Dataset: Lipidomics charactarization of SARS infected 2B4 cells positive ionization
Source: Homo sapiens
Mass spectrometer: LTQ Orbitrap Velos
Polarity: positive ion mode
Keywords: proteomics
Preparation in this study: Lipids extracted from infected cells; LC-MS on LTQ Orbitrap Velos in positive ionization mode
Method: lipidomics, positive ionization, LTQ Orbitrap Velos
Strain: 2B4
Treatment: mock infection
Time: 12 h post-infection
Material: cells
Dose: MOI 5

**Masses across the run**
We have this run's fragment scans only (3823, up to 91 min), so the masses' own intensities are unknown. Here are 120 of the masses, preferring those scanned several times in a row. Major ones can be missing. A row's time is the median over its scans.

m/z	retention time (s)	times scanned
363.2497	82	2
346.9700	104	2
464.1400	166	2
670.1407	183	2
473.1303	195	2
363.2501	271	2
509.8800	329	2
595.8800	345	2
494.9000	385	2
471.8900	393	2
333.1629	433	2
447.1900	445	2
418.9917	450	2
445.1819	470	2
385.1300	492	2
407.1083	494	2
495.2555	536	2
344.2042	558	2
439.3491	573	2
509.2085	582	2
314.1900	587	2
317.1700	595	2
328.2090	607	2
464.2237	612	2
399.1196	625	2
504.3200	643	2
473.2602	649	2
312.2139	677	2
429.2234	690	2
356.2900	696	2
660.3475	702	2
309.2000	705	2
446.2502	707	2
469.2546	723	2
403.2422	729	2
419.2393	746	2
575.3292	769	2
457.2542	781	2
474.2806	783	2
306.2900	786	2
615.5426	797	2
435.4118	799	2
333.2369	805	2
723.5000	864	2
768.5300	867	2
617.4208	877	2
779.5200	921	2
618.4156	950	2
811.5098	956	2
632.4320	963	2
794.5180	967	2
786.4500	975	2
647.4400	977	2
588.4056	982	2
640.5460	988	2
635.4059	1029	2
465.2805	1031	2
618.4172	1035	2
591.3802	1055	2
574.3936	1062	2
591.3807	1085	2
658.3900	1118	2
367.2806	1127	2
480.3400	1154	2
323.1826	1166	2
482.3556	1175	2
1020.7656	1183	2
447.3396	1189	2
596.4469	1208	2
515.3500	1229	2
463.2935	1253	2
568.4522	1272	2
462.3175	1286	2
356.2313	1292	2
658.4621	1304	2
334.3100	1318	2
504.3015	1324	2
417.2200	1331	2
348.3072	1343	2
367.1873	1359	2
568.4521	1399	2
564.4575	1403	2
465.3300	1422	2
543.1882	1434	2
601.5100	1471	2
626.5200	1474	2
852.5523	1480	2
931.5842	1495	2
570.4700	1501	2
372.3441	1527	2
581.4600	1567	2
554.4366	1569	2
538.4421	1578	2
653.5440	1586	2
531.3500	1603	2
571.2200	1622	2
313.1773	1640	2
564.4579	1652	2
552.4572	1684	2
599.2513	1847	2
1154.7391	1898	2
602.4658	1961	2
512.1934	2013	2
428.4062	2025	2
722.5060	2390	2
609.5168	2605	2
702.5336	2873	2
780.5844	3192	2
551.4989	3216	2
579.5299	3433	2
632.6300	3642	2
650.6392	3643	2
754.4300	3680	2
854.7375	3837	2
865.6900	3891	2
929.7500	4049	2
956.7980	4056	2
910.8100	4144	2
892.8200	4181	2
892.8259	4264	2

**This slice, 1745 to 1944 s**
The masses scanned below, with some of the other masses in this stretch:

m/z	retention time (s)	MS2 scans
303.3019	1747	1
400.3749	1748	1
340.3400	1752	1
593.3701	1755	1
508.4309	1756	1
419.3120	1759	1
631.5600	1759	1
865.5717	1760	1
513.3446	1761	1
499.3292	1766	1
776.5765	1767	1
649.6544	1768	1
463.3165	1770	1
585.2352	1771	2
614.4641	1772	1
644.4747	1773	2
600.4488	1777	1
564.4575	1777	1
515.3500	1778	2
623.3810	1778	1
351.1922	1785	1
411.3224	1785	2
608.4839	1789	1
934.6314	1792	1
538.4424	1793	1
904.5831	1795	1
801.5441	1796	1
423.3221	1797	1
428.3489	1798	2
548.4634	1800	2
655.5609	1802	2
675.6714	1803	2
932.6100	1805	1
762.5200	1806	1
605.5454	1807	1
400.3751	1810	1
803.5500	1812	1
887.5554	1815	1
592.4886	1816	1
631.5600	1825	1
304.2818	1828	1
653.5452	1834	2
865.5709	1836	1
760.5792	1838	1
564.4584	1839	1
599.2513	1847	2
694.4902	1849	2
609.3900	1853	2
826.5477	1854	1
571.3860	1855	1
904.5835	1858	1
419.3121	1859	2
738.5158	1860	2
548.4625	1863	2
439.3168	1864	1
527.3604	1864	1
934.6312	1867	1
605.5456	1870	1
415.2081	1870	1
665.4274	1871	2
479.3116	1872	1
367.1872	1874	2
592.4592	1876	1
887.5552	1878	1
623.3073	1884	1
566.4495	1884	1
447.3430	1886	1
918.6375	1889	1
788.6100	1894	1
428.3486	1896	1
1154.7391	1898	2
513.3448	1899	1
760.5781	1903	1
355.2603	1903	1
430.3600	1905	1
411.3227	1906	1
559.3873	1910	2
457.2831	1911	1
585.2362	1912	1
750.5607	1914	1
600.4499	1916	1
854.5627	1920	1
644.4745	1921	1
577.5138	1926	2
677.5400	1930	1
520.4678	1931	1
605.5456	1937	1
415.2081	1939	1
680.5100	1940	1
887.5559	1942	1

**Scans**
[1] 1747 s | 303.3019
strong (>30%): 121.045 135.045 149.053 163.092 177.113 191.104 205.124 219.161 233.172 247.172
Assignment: Ion formula C22H39+; adduct and structure open. This scan alone may not settle the call. Some main peaks are unassigned, so the spectrum may be mixed.

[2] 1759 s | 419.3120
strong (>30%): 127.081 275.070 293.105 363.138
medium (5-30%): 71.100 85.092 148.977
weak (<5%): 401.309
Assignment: Ion formula C26H43O4+; adduct and structure open. This scan alone may not settle the call. Some main peaks are unassigned, so the spectrum may be mixed.

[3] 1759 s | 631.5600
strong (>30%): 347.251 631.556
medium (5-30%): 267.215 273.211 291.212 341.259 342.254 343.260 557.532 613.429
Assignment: Unassigned.

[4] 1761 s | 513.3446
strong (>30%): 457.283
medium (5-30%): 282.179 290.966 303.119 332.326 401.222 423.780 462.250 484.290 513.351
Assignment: Tentative composition C32H50O3P+.
Annotated peaks: 401.222 C24H34O3P+; 457.283 C28H42O3P+ loss of C4H8; 513.351 C32H50O3P+ precursor
Chance of each structure for C32H49O3P [M+H]+: CC(C)COp1oc2c(CC(C)C)cc(CC(C)C)cc2c2cc(CC(C)C)cc(CC(C)C)c2o1 (0.17); other (0.83)

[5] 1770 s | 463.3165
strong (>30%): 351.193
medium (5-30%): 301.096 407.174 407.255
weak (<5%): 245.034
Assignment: Candidate ion formulas, none certain: C31H43O3+, score 0.46. Precursor loses C4H8 to 407.255.

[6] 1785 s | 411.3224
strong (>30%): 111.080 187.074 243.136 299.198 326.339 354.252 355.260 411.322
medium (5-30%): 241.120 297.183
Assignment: Likely formula C28H42O2 ([M+H]+, ion C28H43O2+).
Annotated peaks: 111.080 C7H11O+; 187.074 C12H11O2+; 241.120 C16H17O2+; 243.136 C16H19O2+; 297.183 C20H25O2+; 299.198 C20H27O2+; 354.252 C24H34O2+•; 355.260 C24H35O2+ loss of C4H8; 411.322 C28H43O2+ precursor
Chance of each structure for C28H42O2 [M+H]+: 2,6-ditert-butyl-4-(3,5-ditert-butyl-4-hydroxyphenyl)phenol, CC(C)(C)c1cc(-c2cc(C(C)(C)C)c(O)c(C(C)(C)C)c2)cc(C(C)(C)C)c1O (0.23); CC(C)(C)C1=CC(C(C)(C)C)C=C(C2=CC(C(C)(C)C)C=C(C(C)(C)C)C2=O)C1=O (0.07); other (0.70)

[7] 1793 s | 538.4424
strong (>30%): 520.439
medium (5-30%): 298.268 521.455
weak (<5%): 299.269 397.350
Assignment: Tentative composition C32H60NO5+. This scan alone may not settle the call.

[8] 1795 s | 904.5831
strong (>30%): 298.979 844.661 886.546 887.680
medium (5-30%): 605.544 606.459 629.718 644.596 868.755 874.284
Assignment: Tentative composition C47H87NO13P+. Some main peaks are unassigned, so the spectrum may be mixed.

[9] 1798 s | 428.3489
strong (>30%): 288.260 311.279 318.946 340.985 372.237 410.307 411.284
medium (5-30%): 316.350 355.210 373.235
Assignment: Tentative composition C28H46NO2+. This scan alone may not settle the call. Some main peaks are unassigned, so the spectrum may be mixed.

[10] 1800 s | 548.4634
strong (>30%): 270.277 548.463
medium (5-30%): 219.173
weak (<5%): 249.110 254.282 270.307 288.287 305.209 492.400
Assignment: Tentative composition C34H62NO4+. This ion alone may not settle the call.
Annotated peaks: 219.173 C15H23O+; 254.282 C17H36N+; 270.277 C17H36NO+; 305.209 C19H29O3+; 548.463 C34H62NO4+ precursor

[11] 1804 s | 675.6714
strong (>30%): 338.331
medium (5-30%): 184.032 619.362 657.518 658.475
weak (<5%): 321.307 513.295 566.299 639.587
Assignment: Tentative composition C44H87N2O2+. This scan alone may not settle the call.

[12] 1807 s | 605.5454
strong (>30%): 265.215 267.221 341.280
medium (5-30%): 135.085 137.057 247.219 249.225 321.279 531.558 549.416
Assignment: Ion formula C39H73O4+; adduct and structure open. This scan alone may not settle the call.

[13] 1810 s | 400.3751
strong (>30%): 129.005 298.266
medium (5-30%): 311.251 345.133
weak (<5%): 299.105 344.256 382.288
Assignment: Tentative composition C24H50NO3+. This scan alone may not settle the call. Some main peaks are unassigned, so the spectrum may be mixed.

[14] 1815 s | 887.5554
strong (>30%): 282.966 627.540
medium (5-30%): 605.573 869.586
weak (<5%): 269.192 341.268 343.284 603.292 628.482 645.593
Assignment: Likely formula C47H83O13P ([M+H]+, ion C47H84O13P+). This scan alone may not settle the call.
Annotated peaks: 627.540 C38H76O4P+

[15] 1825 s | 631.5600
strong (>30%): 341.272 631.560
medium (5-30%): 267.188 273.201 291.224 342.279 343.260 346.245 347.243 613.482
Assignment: Ion formula C41H75O4+; adduct and structure open. This scan alone may not settle the call.

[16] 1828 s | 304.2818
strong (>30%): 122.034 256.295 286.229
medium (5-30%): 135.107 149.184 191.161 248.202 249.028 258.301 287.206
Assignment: Tentative composition C17H38NO3+. This scan alone may not settle the call. Some main peaks are unassigned, so the spectrum may be mixed.

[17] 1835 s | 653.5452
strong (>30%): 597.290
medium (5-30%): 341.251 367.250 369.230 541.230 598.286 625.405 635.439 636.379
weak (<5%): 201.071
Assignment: Ion formula C43H73O4+; adduct and structure open. This scan alone may not settle the call. Some main peaks are unassigned, so the spectrum may be mixed.

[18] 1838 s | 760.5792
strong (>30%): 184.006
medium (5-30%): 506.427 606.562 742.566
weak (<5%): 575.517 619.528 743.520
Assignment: Likely the lipid PC 34:1 (C42H82NO8P, [M+H]+). This scan alone may not settle the call.
Annotated peaks: 506.427 C28H61NO4P+; 742.566 C42H81NO7P+ loss of H2O

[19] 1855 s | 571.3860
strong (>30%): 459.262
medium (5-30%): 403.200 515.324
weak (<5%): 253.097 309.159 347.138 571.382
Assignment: Candidate ion formulas, none certain: C35H56O4P+, score 0.35. Precursor loses C4H8 to 515.324.

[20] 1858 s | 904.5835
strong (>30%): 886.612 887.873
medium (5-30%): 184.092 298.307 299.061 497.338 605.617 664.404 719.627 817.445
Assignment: Tentative composition C47H87NO13P+.

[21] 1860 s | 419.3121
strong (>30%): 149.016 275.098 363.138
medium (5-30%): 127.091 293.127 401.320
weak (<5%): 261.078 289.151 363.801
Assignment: Tentative composition C26H43O4+. This scan alone may not settle the call. Some main peaks are unassigned, so the spectrum may be mixed.

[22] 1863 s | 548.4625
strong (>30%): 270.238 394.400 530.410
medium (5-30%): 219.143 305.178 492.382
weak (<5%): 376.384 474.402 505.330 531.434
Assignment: Tentative composition C34H62NO4+. This scan alone may not settle the call. Some main peaks are unassigned, so the spectrum may be mixed.

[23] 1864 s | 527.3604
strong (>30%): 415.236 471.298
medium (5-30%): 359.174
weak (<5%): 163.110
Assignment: Likely formula C33H51O3P ([M+H]+, ion C33H52O3P+).
Annotated peaks: 359.174 C21H28O3P+; 415.236 C25H36O3P+; 471.298 C29H44O3P+ loss of C4H8
Chance of each structure for C33H51O3P [M+H]+: CC(C)(C)OP1Oc2c(cc(C(C)(C)C)cc2C(C)(C)C)Cc2cc(C(C)(C)C)cc(C(C)(C)C)c2O1 (0.12); CCCCOP1Oc2c(cc(C(C)(C)C)cc2C(C)(C)C)Cc2cc(C(C)(C)C)cc(C(C)(C)C)c2O1 (in silico) (0.10); CC(C)COP1Oc2c(cc(C(C)(C)C)cc2C(C)(C)C)Cc2cc(C(C)(C)C)cc(C(C)(C)C)c2O1 (0.07); CCC(C)OP1Oc2c(cc(C(C)(C)C)cc2C(C)(C)C)Cc2cc(C(C)(C)C)cc(C(C)(C)C)c2O1 (0.04); other (0.67)

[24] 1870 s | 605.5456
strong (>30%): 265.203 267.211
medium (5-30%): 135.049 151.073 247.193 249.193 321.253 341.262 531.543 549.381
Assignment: Tentative composition C39H73O4+. This scan alone may not settle the call.

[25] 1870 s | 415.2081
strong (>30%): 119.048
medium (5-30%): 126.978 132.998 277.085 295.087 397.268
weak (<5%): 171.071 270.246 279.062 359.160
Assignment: Tentative composition C24H31O6+. This scan alone may not settle the call.
Annotated peaks: 119.048 C8H7O+
Chance of each structure for C24H30O6 [M+H]+: Dimethyldibenzylidene sorbitol, Cc1ccc(C2OC3COC(c4ccc(C)c(C)c4)OC3C(C(O)CO)O2)cc1C (0.11); CCc1ccc(C2OC3COC(c4ccc(CC)cc4)OC3C(C(O)CO)O2)cc1 (0.06); other (0.83)

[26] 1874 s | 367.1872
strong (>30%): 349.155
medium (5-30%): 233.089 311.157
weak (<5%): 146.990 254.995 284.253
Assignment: Ion formula C23H27O4+; adduct and structure open. This scan alone may not settle the call. Some main peaks are unassigned, so the spectrum may be mixed.

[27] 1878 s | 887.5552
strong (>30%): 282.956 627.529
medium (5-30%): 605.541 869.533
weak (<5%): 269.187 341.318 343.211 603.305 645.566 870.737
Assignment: Likely formula C47H83O13P ([M+H]+, ion C47H84O13P+).
Annotated peaks: 341.318 C25H41+; 627.529 C41H71O4+

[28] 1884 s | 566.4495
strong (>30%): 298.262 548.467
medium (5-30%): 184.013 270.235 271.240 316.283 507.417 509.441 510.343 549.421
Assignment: Ion formula C30H65NO6P+; adduct and structure open. This scan alone may not settle the call.

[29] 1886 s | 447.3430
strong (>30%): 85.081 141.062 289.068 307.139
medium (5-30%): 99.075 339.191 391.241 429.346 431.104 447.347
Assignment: Tentative composition C28H47O4+. Some main peaks are unassigned, so the spectrum may be mixed.

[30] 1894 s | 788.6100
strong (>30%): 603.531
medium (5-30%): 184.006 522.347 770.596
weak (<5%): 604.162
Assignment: A weak lead: PA 41:2, C44H83O8P, [M+NH4]+.
Annotated peaks: 603.531 C39H71O4+

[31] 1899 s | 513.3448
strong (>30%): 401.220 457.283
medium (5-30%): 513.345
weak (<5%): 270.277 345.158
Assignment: Tentative composition C32H50O3P+.
Annotated peaks: 345.158 C20H26O3P+; 401.220 C24H34O3P+; 457.283 C28H42O3P+ loss of C4H8; 513.345 C32H50O3P+ precursor
Chance of each structure for C32H49O3P [M+H]+: CC(C)COp1oc2c(C(C)(C)C)cc(C(C)(C)C)cc2c2cc(C(C)(C)C)cc(C(C)(C)C)c2o1 (0.12); CCCCOp1oc2c(C(C)(C)C)cc(C(C)(C)C)cc2c2cc(C(C)(C)C)cc(C(C)(C)C)c2o1 (in silico) (0.08); CC(C)COp1oc2c(CC(C)C)cc(CC(C)C)cc2c2cc(CC(C)C)cc(CC(C)C)c2o1 (0.04); other (0.76)

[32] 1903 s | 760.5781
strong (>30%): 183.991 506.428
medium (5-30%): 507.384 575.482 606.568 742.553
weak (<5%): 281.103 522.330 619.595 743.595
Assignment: Likely formula C42H82NO8P ([M+H]+, ion C42H83NO8P+). This scan alone may not settle the call.
Annotated peaks: 183.991 C7H5O4P+•; 506.428 C28H61NO4P+

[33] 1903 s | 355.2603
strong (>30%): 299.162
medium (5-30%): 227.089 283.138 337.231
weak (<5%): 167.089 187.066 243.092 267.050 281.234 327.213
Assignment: Tentative composition C24H35O2+. This scan alone may not settle the call. Some main peaks are unassigned, so the spectrum may be mixed.

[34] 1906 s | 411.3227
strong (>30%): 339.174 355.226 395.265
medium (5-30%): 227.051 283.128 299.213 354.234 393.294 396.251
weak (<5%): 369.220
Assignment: Tentative composition C28H43O2+. This scan alone may not settle the call. Some main peaks are unassigned, so the spectrum may be mixed.

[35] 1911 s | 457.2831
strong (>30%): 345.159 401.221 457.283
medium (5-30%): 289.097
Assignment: Likely formula C28H41O3P ([M+H]+, ion C28H42O3P+).
Annotated peaks: 289.097 C16H18O3P+; 345.159 C20H26O3P+; 401.221 C24H34O3P+ loss of C4H8; 457.283 C28H42O3P+ precursor
Chance of each structure for C28H41O3P [M+H]+: CC(C)(C)c1cc(C(C)(C)C)c2op(O)oc3c(C(C)(C)C)cc(C(C)(C)C)cc3c2c1 (0.27); other (0.73)

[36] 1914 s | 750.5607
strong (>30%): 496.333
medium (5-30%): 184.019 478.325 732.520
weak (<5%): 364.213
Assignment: Tentative composition C40H81NO9P+. This scan alone may not settle the call. Some main peaks are unassigned, so the spectrum may be mixed.

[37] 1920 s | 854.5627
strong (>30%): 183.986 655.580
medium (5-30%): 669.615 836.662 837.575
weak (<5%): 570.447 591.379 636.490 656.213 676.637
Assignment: Tentative composition C50H81NO8P+. This scan alone may not settle the call.

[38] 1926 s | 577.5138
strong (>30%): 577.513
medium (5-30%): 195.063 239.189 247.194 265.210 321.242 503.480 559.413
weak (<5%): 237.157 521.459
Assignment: Tentative composition C37H69O4+. This scan alone may not settle the call.

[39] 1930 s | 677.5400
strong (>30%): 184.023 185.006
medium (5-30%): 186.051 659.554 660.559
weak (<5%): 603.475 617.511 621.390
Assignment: Tentative composition C43H74NaO4+. This ion alone may not settle the call. Some main peaks are unassigned, so the spectrum may be mixed.

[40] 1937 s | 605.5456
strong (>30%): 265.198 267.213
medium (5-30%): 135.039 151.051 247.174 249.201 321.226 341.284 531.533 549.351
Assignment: Tentative composition C39H73O4+. This scan alone may not settle the call.

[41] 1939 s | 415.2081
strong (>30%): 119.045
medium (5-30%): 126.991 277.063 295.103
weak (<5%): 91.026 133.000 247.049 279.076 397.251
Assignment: Tentative composition C24H31O6+. This ion alone may not settle the call. Some main peaks are unassigned, so the spectrum may be mixed.

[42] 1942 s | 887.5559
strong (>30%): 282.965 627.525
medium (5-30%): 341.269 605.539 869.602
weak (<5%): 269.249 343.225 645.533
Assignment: Likely formula C45H85O13P ([M+Na]+, ion C45H85NaO13P+). This scan alone may not settle the call.
Annotated peaks: 627.525 C39H72NaO4+

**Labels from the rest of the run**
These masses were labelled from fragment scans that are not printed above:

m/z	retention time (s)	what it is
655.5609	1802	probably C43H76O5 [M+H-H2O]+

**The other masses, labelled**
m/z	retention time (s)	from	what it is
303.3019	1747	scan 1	probably C22H39+ (the spectrum may be mixed)
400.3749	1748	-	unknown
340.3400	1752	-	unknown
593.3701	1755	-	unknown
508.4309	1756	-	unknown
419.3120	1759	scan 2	probably C26H43O4+ (the spectrum may be mixed)
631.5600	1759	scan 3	unknown
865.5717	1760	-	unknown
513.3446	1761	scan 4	tentatively C32H50O3P+
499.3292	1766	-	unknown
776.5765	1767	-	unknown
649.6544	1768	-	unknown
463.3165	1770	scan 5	unknown
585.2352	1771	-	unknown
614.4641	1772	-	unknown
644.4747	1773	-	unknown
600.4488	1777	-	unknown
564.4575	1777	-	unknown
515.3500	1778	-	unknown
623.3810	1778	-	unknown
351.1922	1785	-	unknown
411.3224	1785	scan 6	probably C28H42O2 [M+H]+
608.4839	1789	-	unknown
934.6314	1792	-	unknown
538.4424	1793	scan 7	tentatively C32H60NO5+
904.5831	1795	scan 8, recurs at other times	tentatively C47H87NO13P+ (the spectrum may be mixed) (perhaps background, or a peak's tail)
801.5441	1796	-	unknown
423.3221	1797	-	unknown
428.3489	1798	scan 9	tentatively C28H46NO2+ (the spectrum may be mixed)
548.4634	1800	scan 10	tentatively C34H62NO4+
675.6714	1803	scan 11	tentatively C44H87N2O2+
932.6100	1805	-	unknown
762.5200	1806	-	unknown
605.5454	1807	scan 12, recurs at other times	probably C39H73O4+ (perhaps background, or a peak's tail)
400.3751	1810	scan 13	tentatively C24H50NO3+ (the spectrum may be mixed)
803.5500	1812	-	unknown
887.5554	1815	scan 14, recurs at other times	probably C47H83O13P [M+H]+ (perhaps background, or a peak's tail)
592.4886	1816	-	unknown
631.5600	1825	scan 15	probably C41H75O4+
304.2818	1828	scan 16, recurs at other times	tentatively C17H38NO3+ (the spectrum may be mixed) (perhaps background, or a peak's tail)
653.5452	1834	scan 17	probably C43H73O4+ (the spectrum may be mixed)
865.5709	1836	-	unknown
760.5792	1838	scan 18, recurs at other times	likely PC 34:1, C42H82NO8P [M+H]+ (perhaps background, or a peak's tail)
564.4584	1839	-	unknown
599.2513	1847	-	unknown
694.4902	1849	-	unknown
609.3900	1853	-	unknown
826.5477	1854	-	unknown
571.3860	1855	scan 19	unknown
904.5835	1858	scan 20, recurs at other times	tentatively C47H87NO13P+ (perhaps background, or a peak's tail)
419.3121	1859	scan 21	tentatively C26H43O4+ (the spectrum may be mixed)
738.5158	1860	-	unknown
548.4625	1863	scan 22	tentatively C34H62NO4+ (the spectrum may be mixed)
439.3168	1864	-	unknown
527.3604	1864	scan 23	probably C33H51O3P [M+H]+
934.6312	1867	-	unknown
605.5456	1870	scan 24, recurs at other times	tentatively C39H73O4+ (perhaps background, or a peak's tail)
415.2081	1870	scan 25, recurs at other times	tentatively C24H31O6+ (perhaps background, or a peak's tail)
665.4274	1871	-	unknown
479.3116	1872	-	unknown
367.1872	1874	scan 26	probably C23H27O4+ (the spectrum may be mixed)
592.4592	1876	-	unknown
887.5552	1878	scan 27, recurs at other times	probably C47H83O13P [M+H]+ (perhaps background, or a peak's tail)
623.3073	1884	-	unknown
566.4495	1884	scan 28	probably C30H65NO6P+
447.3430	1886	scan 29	tentatively C28H47O4+ (the spectrum may be mixed)
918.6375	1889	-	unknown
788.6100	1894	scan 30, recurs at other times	tentatively PA 41:2, C44H83O8P [M+NH4]+ (perhaps background, or a peak's tail)
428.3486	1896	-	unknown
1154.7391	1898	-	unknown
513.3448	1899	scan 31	tentatively C32H50O3P+
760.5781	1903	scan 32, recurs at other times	probably C42H82NO8P [M+H]+ (perhaps background, or a peak's tail)
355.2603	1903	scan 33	tentatively C24H35O2+ (the spectrum may be mixed)
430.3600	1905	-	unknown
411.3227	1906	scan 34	tentatively C28H43O2+ (the spectrum may be mixed)
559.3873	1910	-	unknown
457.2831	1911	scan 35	probably C28H41O3P [M+H]+
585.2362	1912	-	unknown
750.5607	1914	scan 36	tentatively C40H81NO9P+ (the spectrum may be mixed)
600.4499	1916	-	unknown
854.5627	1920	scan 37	tentatively C50H81NO8P+
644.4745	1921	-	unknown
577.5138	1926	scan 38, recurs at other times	tentatively C37H69O4+ (perhaps background, or a peak's tail)
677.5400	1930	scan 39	tentatively C43H74NaO4+ (the spectrum may be mixed)
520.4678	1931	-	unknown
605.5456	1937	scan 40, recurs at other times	tentatively C39H73O4+ (perhaps background, or a peak's tail)
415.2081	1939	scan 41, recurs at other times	tentatively C24H31O6+ (the spectrum may be mixed) (perhaps background, or a peak's tail)
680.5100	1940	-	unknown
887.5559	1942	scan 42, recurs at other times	probably C45H85O13P [M+Na]+ (perhaps background, or a peak's tail)